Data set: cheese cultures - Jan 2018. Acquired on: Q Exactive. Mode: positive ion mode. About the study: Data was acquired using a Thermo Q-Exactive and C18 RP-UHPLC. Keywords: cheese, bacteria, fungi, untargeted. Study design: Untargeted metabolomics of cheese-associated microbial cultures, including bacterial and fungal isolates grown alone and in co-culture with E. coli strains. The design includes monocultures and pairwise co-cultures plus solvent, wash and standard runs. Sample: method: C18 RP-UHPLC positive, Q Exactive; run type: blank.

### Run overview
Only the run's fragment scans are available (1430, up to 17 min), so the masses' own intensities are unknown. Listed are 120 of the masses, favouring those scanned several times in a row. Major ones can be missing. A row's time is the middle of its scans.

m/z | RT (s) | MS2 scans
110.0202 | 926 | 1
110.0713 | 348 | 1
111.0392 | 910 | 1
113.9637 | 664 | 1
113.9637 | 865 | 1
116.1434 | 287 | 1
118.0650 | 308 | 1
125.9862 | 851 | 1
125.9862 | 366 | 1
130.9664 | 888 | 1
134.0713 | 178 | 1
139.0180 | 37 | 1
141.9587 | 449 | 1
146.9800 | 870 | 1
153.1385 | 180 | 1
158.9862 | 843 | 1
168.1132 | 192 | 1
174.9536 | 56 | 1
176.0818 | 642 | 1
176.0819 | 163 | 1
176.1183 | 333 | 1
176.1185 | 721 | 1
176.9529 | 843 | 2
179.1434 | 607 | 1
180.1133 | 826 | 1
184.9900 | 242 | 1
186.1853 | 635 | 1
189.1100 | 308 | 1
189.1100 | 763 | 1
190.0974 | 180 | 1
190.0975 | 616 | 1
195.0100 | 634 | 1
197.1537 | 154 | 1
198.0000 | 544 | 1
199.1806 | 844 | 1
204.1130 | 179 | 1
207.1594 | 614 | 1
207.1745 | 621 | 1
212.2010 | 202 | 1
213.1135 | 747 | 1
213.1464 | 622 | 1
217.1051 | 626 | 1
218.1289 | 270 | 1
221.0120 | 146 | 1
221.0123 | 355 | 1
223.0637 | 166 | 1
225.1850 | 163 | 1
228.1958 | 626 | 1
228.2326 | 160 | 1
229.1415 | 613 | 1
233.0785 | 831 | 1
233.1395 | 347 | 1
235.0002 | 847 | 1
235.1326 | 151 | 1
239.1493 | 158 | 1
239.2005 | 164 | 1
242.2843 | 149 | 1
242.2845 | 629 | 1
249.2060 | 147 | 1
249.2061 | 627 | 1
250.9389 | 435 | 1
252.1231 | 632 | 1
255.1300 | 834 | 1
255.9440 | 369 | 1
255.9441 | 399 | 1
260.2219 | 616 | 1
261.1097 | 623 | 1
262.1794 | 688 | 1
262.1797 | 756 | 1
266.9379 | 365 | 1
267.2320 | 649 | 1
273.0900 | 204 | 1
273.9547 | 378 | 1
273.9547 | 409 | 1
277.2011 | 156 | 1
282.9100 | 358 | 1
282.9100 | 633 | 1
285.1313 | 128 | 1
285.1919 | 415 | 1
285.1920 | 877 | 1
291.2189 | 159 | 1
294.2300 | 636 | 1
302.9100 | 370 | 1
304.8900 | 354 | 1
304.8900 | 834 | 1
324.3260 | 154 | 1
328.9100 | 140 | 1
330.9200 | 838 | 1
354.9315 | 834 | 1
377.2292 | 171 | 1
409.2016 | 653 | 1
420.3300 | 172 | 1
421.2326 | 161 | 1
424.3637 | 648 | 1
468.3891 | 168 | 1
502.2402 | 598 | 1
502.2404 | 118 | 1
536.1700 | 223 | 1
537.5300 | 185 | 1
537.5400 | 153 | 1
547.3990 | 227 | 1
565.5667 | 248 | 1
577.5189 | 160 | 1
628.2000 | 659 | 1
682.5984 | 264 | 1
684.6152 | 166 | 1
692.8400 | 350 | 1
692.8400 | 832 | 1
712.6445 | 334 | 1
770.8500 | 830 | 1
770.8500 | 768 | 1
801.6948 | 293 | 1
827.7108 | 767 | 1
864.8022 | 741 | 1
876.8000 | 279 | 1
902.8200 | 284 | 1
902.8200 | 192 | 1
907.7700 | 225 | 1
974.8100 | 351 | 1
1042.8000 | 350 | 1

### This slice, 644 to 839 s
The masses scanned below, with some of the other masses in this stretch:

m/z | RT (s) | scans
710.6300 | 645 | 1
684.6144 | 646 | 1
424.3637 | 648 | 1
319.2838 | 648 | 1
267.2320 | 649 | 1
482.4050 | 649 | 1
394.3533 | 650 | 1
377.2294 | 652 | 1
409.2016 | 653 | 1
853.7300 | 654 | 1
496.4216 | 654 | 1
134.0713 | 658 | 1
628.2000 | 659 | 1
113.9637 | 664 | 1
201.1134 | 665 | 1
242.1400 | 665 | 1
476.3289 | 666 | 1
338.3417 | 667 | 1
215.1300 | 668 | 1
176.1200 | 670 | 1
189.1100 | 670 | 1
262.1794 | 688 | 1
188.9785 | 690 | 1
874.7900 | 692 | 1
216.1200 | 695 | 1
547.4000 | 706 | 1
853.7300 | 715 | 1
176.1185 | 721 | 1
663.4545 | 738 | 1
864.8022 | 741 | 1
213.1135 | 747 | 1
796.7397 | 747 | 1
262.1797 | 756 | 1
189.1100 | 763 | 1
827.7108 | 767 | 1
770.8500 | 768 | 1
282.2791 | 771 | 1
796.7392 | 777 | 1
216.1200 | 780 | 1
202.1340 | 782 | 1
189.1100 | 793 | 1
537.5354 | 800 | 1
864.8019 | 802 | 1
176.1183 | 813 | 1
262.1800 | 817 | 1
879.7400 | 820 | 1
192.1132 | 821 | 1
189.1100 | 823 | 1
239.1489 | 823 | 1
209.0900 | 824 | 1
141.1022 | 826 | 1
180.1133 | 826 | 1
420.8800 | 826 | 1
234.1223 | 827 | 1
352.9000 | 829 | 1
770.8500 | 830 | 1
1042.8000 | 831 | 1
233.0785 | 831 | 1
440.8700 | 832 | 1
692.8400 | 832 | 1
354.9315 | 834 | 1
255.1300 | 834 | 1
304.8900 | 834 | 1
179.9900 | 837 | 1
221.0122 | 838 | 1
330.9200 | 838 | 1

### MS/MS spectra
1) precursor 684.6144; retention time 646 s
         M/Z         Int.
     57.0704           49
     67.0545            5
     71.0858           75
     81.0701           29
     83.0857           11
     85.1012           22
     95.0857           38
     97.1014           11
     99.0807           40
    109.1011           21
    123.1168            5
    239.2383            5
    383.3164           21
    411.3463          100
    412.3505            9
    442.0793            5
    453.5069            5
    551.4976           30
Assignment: C41H82NO6+; most likely C41H78O6 as [M+NH4]+. No structure assigned. Estimated probability 0.99. Likely class: Glycerolipids.
Peaks:
57.0704 C4H9+
67.0545 C5H7+
71.0858 C5H11+
81.0701 C6H9+
83.0857 C6H11+
85.1012 C6H13+
95.0857 C7H11+
97.1014 C7H13+
99.0807 C6H11O+
109.1011 C8H13+
123.1168 C9H15+
383.3164 C23H43O4+
411.3463 C25H47O4+

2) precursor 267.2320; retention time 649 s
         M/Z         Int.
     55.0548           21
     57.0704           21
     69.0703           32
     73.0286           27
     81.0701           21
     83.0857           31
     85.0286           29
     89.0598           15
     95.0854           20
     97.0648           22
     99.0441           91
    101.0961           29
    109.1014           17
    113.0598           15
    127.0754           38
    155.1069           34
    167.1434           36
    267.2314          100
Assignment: The ion is C17H31O2+. Estimated probability 0.99.
Peaks:
55.0548 C4H7+
57.0704 C4H9+
69.0703 C5H9+
73.0286 C3H5O2+
81.0701 C6H9+
83.0857 C6H11+
85.0286 C4H5O2+
95.0854 C7H11+
97.0648 C6H9O+
99.0441 C5H7O2+
101.0961 C6H13O+
109.1014 C8H13+
113.0598 C6H9O2+
127.0754 C7H11O2+
155.1069 C9H15O2+
167.1434 C11H19O+
267.2314 precursor

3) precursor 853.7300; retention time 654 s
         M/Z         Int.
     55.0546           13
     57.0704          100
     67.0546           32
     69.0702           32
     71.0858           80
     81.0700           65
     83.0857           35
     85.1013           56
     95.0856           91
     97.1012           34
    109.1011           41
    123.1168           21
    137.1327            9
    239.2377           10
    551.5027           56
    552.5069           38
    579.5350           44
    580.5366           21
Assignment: C53H98NaO6+; most likely C53H98O6 as [M+Na]+. No structure assigned. Estimated probability 0.89.
Peaks:
55.0546 C4H7+
57.0704 C4H9+
67.0546 C5H7+
69.0702 C5H9+
71.0858 C5H11+
81.0700 C6H9+
83.0857 C6H11+
85.1013 C6H13+
95.0856 C7H11+
97.1012 C7H13+
109.1011 C8H13+
123.1168 C9H15+
137.1327 C10H17+
239.2377 C16H31O+
579.5350 C37H71O4+

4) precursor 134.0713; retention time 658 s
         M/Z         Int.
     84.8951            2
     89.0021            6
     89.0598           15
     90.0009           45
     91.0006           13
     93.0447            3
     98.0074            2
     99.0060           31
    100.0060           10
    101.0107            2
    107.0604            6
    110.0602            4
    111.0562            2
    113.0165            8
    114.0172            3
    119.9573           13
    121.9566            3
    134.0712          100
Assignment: The ion is C7H8N3+. May be an in-source fragment.

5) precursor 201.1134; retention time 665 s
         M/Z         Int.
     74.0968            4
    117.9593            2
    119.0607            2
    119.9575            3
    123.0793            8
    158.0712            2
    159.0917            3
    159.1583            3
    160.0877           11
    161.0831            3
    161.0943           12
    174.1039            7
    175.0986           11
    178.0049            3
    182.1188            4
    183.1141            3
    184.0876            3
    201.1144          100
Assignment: The ion is C11H13N4+. Estimated probability 0.93.
Peaks:
119.0607 C7H7N2+ (loss of C4H6N2)
123.0793 C6H9N3+•
158.0712 C9H8N3+ (loss of C2H5N)
159.0917 C10H11N2+ (loss of CH2N2)
160.0877 C9H10N3+ (loss of C2H3N)
161.0831 C8H9N4+ (loss of C3H4)
161.0943 C9H11N3+•
175.0986 C9H11N4+ (loss of C2H2)
184.0876 C11H10N3+ (loss of NH3)
201.1144 precursor

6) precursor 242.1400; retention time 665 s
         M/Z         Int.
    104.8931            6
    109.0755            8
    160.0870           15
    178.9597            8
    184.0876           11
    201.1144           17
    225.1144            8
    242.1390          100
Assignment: Ion formula probably C13H16N5+. Estimated probability 0.82.
Peaks:
109.0755 C6H9N2+
160.0870 C9H10N3+ (loss of C4H6N2)
184.0876 C11H10N3+ (loss of C2H6N2)
201.1144 C11H13N4+ (loss of C2H3N)
225.1144 C13H13N4+ (loss of NH3)
242.1390 precursor

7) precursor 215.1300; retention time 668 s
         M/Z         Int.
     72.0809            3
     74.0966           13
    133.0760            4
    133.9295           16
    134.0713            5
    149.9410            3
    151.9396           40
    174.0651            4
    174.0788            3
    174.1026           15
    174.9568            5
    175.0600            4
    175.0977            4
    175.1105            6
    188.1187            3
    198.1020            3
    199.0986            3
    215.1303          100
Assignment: Fragments with one fitting formula: 174.1026 C10H12N3+, 134.0713 C7H8N3+, 133.0760 C8H9N2+, 74.0966 C4H12N+, 72.0809 C4H10N+.

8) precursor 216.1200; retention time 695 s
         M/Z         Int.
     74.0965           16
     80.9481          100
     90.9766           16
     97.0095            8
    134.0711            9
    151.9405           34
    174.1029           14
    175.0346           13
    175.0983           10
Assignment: Fragments with one fitting formula: 134.0711 C7H8N3+, 74.0965 C4H12N+.

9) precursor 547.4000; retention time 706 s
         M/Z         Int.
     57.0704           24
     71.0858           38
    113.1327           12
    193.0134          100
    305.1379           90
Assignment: The ion is C33H55O6+. Estimated probability 1.00.
Peaks:
57.0704 C4H9+
71.0858 C5H11+
113.1327 C8H17+
193.0134 C9H5O5+
305.1379 C17H21O5+

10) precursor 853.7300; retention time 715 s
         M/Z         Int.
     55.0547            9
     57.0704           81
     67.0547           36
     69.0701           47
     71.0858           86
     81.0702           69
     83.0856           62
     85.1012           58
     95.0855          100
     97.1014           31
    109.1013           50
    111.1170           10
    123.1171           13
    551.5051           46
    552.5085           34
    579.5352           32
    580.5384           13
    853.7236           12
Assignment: C53H98NaO6+; most likely C53H98O6 as [M+Na]+. No structure assigned. Estimated probability 0.90.
Peaks:
55.0547 C4H7+
57.0704 C4H9+
67.0547 C5H7+
69.0701 C5H9+
71.0858 C5H11+
81.0702 C6H9+
83.0856 C6H11+
85.1012 C6H13+
95.0855 C7H11+
97.1014 C7H13+
109.1013 C8H13+
111.1170 C8H15+
123.1171 C9H15+
551.5051 C35H67O4+
579.5352 C37H71O4+
853.7236 precursor

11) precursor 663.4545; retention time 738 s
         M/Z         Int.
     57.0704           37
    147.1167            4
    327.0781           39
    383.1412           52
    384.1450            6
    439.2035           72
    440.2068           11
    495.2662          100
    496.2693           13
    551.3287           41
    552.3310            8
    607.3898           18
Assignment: [M+H]+ of C42H63O4P; best candidate, uncertain: Tris(2,4-di-tert-butylphenyl)phosphate, CC(C)(C)c1ccc(OP(=O)(Oc2ccc(C(C)(C)C)cc2C(C)(C)C)Oc2ccc(C(C)(C)C)cc2C(C)(C)C)c(C(C)(C)C)c1. Estimated probability 0.59. Likely class: Organic phosphoric acids and derivatives.
Peaks:
57.0704 C4H9+
147.1167 C11H15+
327.0781 C18H16O4P+
383.1412 C22H24O4P+
439.2035 C26H32O4P+
495.2662 C30H40O4P+
551.3287 C34H48O4P+
607.3898 C38H56O4P+ (loss of C4H8)
Structure candidates for C42H63O4P [M+H]+, most likely first:
Tris(2,4-di-tert-butylphenyl)phosphate, CC(C)(C)c1ccc(OP(=O)(Oc2ccc(C(C)(C)C)cc2C(C)(C)C)Oc2ccc(C(C)(C)C)cc2C(C)(C)C)c(C(C)(C)C)c1 0.59
other 0.41

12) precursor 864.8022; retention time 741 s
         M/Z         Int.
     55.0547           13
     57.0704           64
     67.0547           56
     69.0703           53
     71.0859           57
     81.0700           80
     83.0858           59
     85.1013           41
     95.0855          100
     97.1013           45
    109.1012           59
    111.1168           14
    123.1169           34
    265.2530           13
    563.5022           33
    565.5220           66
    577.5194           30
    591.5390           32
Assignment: [M+NH4]+ of TG 51:1, C54H102O6 (rule-based lipid annotation). Sum composition; the individual chains are not resolved.
Peaks:
55.0547 C4H7+
57.0704 C4H9+
67.0547 C5H7+
69.0703 C5H9+
71.0859 C5H11+
81.0700 C6H9+
83.0858 C6H11+
85.1013 C6H13+
95.0855 C7H11+
97.1013 C7H13+
109.1012 C8H13+
111.1168 C8H15+
123.1169 C9H15+
265.2530 C18H33O+
563.5022 C36H67O4+
577.5194 C37H69O4+

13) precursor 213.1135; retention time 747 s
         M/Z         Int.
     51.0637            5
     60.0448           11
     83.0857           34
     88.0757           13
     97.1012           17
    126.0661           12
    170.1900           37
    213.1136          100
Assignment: Ion formula probably C12H13N4+. This ion alone may not settle the call.

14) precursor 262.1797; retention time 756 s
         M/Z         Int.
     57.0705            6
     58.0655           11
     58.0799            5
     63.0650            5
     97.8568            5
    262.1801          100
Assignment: Ion formula probably C16H24NO2+. Estimated probability 0.81.
Peaks:
57.0705 C4H9+
58.0655 C3H8N+
262.1801 precursor

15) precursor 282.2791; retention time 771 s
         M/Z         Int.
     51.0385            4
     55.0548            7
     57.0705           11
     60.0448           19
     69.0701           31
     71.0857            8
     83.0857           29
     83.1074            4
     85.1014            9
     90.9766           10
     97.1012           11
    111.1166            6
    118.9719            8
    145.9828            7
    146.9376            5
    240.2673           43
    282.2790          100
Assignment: The ion is C18H36NO+. Estimated probability 1.00.
Peaks:
55.0548 C4H7+
57.0705 C4H9+
60.0448 C2H6NO+
69.0701 C5H9+
71.0857 C5H11+
83.0857 C6H11+
85.1014 C6H13+
97.1012 C7H13+
111.1166 C8H15+
282.2790 precursor
Structure candidates, most likely first:
CCCCCCC=CCCCCCCCCNC(C)=O as [M+H]+ (in silico) 0.13
N-[(2S,3R)-3-hydroxyhexadecan-2-yl]acetamide, CCCCCCCCCCCCCC(O)C(C)NC(C)=O as [M+H-H2O]+ 0.08
other 0.79

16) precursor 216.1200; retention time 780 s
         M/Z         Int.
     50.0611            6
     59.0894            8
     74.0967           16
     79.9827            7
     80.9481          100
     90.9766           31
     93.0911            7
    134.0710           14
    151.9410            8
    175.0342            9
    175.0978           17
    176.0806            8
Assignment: Fragments with one fitting formula: 134.0710 C7H8N3+, 74.0967 C4H12N+.

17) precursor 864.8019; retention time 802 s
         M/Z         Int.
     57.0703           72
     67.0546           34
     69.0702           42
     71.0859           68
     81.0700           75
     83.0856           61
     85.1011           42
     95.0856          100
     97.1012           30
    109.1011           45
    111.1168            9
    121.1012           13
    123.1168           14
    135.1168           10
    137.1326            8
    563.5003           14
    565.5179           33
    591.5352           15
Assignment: C54H106NO6+; most likely C54H102O6 as [M+NH4]+. No structure assigned. Estimated probability 0.99. Likely class: Glycerolipids.
Peaks:
57.0703 C4H9+
67.0546 C5H7+
69.0702 C5H9+
71.0859 C5H11+
81.0700 C6H9+
83.0856 C6H11+
85.1011 C6H13+
95.0856 C7H11+
97.1012 C7H13+
109.1011 C8H13+
111.1168 C8H15+
121.1012 C9H13+
123.1168 C9H15+
135.1168 C10H15+
137.1326 C10H17+
565.5179 C36H69O4+
591.5352 C38H71O4+

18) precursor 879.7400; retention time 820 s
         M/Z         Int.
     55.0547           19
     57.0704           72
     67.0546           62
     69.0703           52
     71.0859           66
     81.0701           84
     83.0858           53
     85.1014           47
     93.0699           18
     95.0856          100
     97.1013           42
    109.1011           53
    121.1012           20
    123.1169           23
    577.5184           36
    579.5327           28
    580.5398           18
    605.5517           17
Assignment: C55H100NaO6+; most likely C55H100O6 as [M+Na]+. No structure assigned. Estimated probability 0.76. Likely class: Glycerolipids.
Peaks:
55.0547 C4H7+
57.0704 C4H9+
67.0546 C5H7+
69.0703 C5H9+
71.0859 C5H11+
81.0701 C6H9+
83.0858 C6H11+
85.1014 C6H13+
93.0699 C7H9+
95.0856 C7H11+
97.1013 C7H13+
109.1011 C8H13+
121.1012 C9H13+
123.1169 C9H15+
579.5327 C35H72NaO4+
605.5517 C39H73O4+

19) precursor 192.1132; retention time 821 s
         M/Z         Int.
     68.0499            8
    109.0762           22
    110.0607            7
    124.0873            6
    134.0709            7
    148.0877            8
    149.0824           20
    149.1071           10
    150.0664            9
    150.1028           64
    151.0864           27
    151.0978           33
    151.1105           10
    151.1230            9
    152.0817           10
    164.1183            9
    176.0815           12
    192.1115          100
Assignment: Precursor loses CO to 164.1183, C2H2O to 150.1028, C3H6 to 150.0664, HNCO to 149.1071. Fragments with one fitting formula: 164.1183 C9H14N3+, 152.0817 C7H10N3O+, 151.0978 C7H11N4+, 151.0864 C8H11N2O+, 150.1028 C8H12N3+, 149.1071 C9H13N2+, 149.0824 C7H9N4+, 134.0709 C7H8N3+, 124.0873 C6H10N3+, 110.0607 C6H8NO+, 109.0762 C6H9N2+, 68.0499 C4H6N+.

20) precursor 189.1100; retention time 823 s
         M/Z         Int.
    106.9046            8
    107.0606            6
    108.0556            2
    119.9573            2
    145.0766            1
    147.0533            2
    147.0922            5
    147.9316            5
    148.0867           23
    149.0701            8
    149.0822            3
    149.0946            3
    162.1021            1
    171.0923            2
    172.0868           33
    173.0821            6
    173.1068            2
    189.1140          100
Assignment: Fragments with one fitting formula: 108.0556 C5H6N3+, 107.0606 C6H7N2+.

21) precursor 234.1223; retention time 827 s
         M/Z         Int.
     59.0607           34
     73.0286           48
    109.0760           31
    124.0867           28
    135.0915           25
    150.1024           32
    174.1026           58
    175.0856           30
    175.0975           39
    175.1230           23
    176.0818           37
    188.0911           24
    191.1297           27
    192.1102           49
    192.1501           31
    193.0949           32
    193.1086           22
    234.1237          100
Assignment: Ion formula probably C12H16N3O2+. Estimated probability 0.83.
Peaks:
59.0607 C2H7N2+
73.0286 C3H5O2+
109.0760 C6H9N2+
124.0867 C6H10N3+
135.0915 C8H11N2+ (loss of C4H5NO2)
150.1024 C8H12N3+ (loss of C4H4O2)
174.1026 C10H12N3+ (loss of C2H4O2)
175.1230 C11H15N2+ (loss of CHNO2)
176.0818 C9H10N3O+ (loss of C3H6O)
234.1237 precursor

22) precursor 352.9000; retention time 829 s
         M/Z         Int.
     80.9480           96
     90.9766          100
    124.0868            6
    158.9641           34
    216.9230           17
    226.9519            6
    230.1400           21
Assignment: Likely inorganic or metal-containing ion. Estimated probability 0.80.

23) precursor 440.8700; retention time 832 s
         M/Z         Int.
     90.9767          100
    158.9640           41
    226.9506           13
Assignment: Likely inorganic or metal-containing ion. Estimated probability 0.80.

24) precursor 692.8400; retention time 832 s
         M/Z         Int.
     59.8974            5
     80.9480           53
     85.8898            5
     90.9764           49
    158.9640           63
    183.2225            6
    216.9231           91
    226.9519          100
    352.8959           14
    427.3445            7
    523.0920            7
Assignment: Likely inorganic or metal-containing ion. Estimated probability 0.80.

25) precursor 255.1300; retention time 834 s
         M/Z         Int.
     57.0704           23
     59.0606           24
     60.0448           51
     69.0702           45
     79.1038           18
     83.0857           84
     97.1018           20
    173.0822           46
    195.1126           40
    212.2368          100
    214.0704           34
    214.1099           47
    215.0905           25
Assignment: Fragments with one fitting formula: 83.0857 C6H11+, 69.0702 C5H9+, 60.0448 C2H6NO+, 59.0606 C2H7N2+.

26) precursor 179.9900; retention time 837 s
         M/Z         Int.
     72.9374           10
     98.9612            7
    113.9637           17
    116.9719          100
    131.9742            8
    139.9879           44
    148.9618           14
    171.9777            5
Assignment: Likely inorganic or metal-containing ion. Estimated probability 0.80.

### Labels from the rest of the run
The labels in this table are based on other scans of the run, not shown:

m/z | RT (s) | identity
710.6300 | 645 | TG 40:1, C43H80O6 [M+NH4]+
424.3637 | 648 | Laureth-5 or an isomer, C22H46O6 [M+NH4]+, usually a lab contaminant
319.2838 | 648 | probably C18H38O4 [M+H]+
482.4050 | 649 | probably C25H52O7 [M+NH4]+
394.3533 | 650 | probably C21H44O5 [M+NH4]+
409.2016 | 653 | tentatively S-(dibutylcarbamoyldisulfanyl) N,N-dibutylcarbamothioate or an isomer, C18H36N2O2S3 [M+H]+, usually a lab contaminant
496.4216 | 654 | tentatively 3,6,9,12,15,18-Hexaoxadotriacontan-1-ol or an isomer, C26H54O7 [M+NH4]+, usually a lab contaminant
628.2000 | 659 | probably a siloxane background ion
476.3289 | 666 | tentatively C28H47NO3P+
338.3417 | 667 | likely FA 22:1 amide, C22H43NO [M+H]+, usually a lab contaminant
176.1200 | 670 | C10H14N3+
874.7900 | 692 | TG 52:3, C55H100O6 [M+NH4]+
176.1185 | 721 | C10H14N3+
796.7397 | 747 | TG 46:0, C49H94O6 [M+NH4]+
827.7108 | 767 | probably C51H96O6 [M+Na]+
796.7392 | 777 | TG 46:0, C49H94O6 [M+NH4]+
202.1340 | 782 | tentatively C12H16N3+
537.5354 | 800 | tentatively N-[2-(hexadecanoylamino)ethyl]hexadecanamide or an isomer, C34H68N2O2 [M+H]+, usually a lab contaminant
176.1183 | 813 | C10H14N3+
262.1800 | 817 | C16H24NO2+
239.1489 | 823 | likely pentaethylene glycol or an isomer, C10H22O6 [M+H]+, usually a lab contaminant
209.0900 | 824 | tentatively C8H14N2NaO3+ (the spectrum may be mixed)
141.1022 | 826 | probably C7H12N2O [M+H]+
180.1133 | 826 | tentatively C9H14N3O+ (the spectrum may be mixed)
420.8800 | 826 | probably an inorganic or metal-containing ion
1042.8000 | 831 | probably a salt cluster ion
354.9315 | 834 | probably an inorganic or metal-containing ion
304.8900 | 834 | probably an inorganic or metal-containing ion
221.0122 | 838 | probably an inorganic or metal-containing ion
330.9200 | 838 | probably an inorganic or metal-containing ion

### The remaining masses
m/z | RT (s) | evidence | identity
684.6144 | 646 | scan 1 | probably C41H78O6 [M+NH4]+
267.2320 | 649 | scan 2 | C17H31O2+
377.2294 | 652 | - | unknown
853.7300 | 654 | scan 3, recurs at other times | probably C53H98O6 [M+Na]+ (perhaps background, or a peak's tail)
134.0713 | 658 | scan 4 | probably C7H8N3+
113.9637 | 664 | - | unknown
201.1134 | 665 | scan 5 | C11H13N4+
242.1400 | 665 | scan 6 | tentatively C13H16N5+
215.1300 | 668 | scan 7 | unknown
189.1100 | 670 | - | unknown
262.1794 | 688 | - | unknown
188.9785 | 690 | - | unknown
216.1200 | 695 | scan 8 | unknown
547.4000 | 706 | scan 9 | C33H55O6+
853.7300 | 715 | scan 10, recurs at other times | probably C53H98O6 [M+Na]+ (perhaps background, or a peak's tail)
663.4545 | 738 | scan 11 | tentatively Tris(2,4-di-tert-butylphenyl)phosphate, C42H63O4P [M+H]+, usually a lab contaminant
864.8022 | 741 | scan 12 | TG 51:1, C54H102O6 [M+NH4]+
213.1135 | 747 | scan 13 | tentatively C12H13N4+
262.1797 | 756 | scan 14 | tentatively C16H24NO2+
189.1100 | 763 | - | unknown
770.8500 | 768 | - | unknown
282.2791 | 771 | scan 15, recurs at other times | C18H36NO+ (perhaps background, or a peak's tail)
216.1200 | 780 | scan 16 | unknown
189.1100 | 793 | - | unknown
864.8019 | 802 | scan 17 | probably C54H102O6 [M+NH4]+
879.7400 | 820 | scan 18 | probably C55H100O6 [M+Na]+
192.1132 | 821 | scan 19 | unknown
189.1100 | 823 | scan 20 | unknown
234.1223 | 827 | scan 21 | tentatively C12H16N3O2+
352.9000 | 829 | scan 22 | probably an inorganic or metal-containing ion
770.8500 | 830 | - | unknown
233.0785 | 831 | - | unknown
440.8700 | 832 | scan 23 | probably an inorganic or metal-containing ion
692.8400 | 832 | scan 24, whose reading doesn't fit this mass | unknown
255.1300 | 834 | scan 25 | unknown
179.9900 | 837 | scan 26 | probably an inorganic or metal-containing ion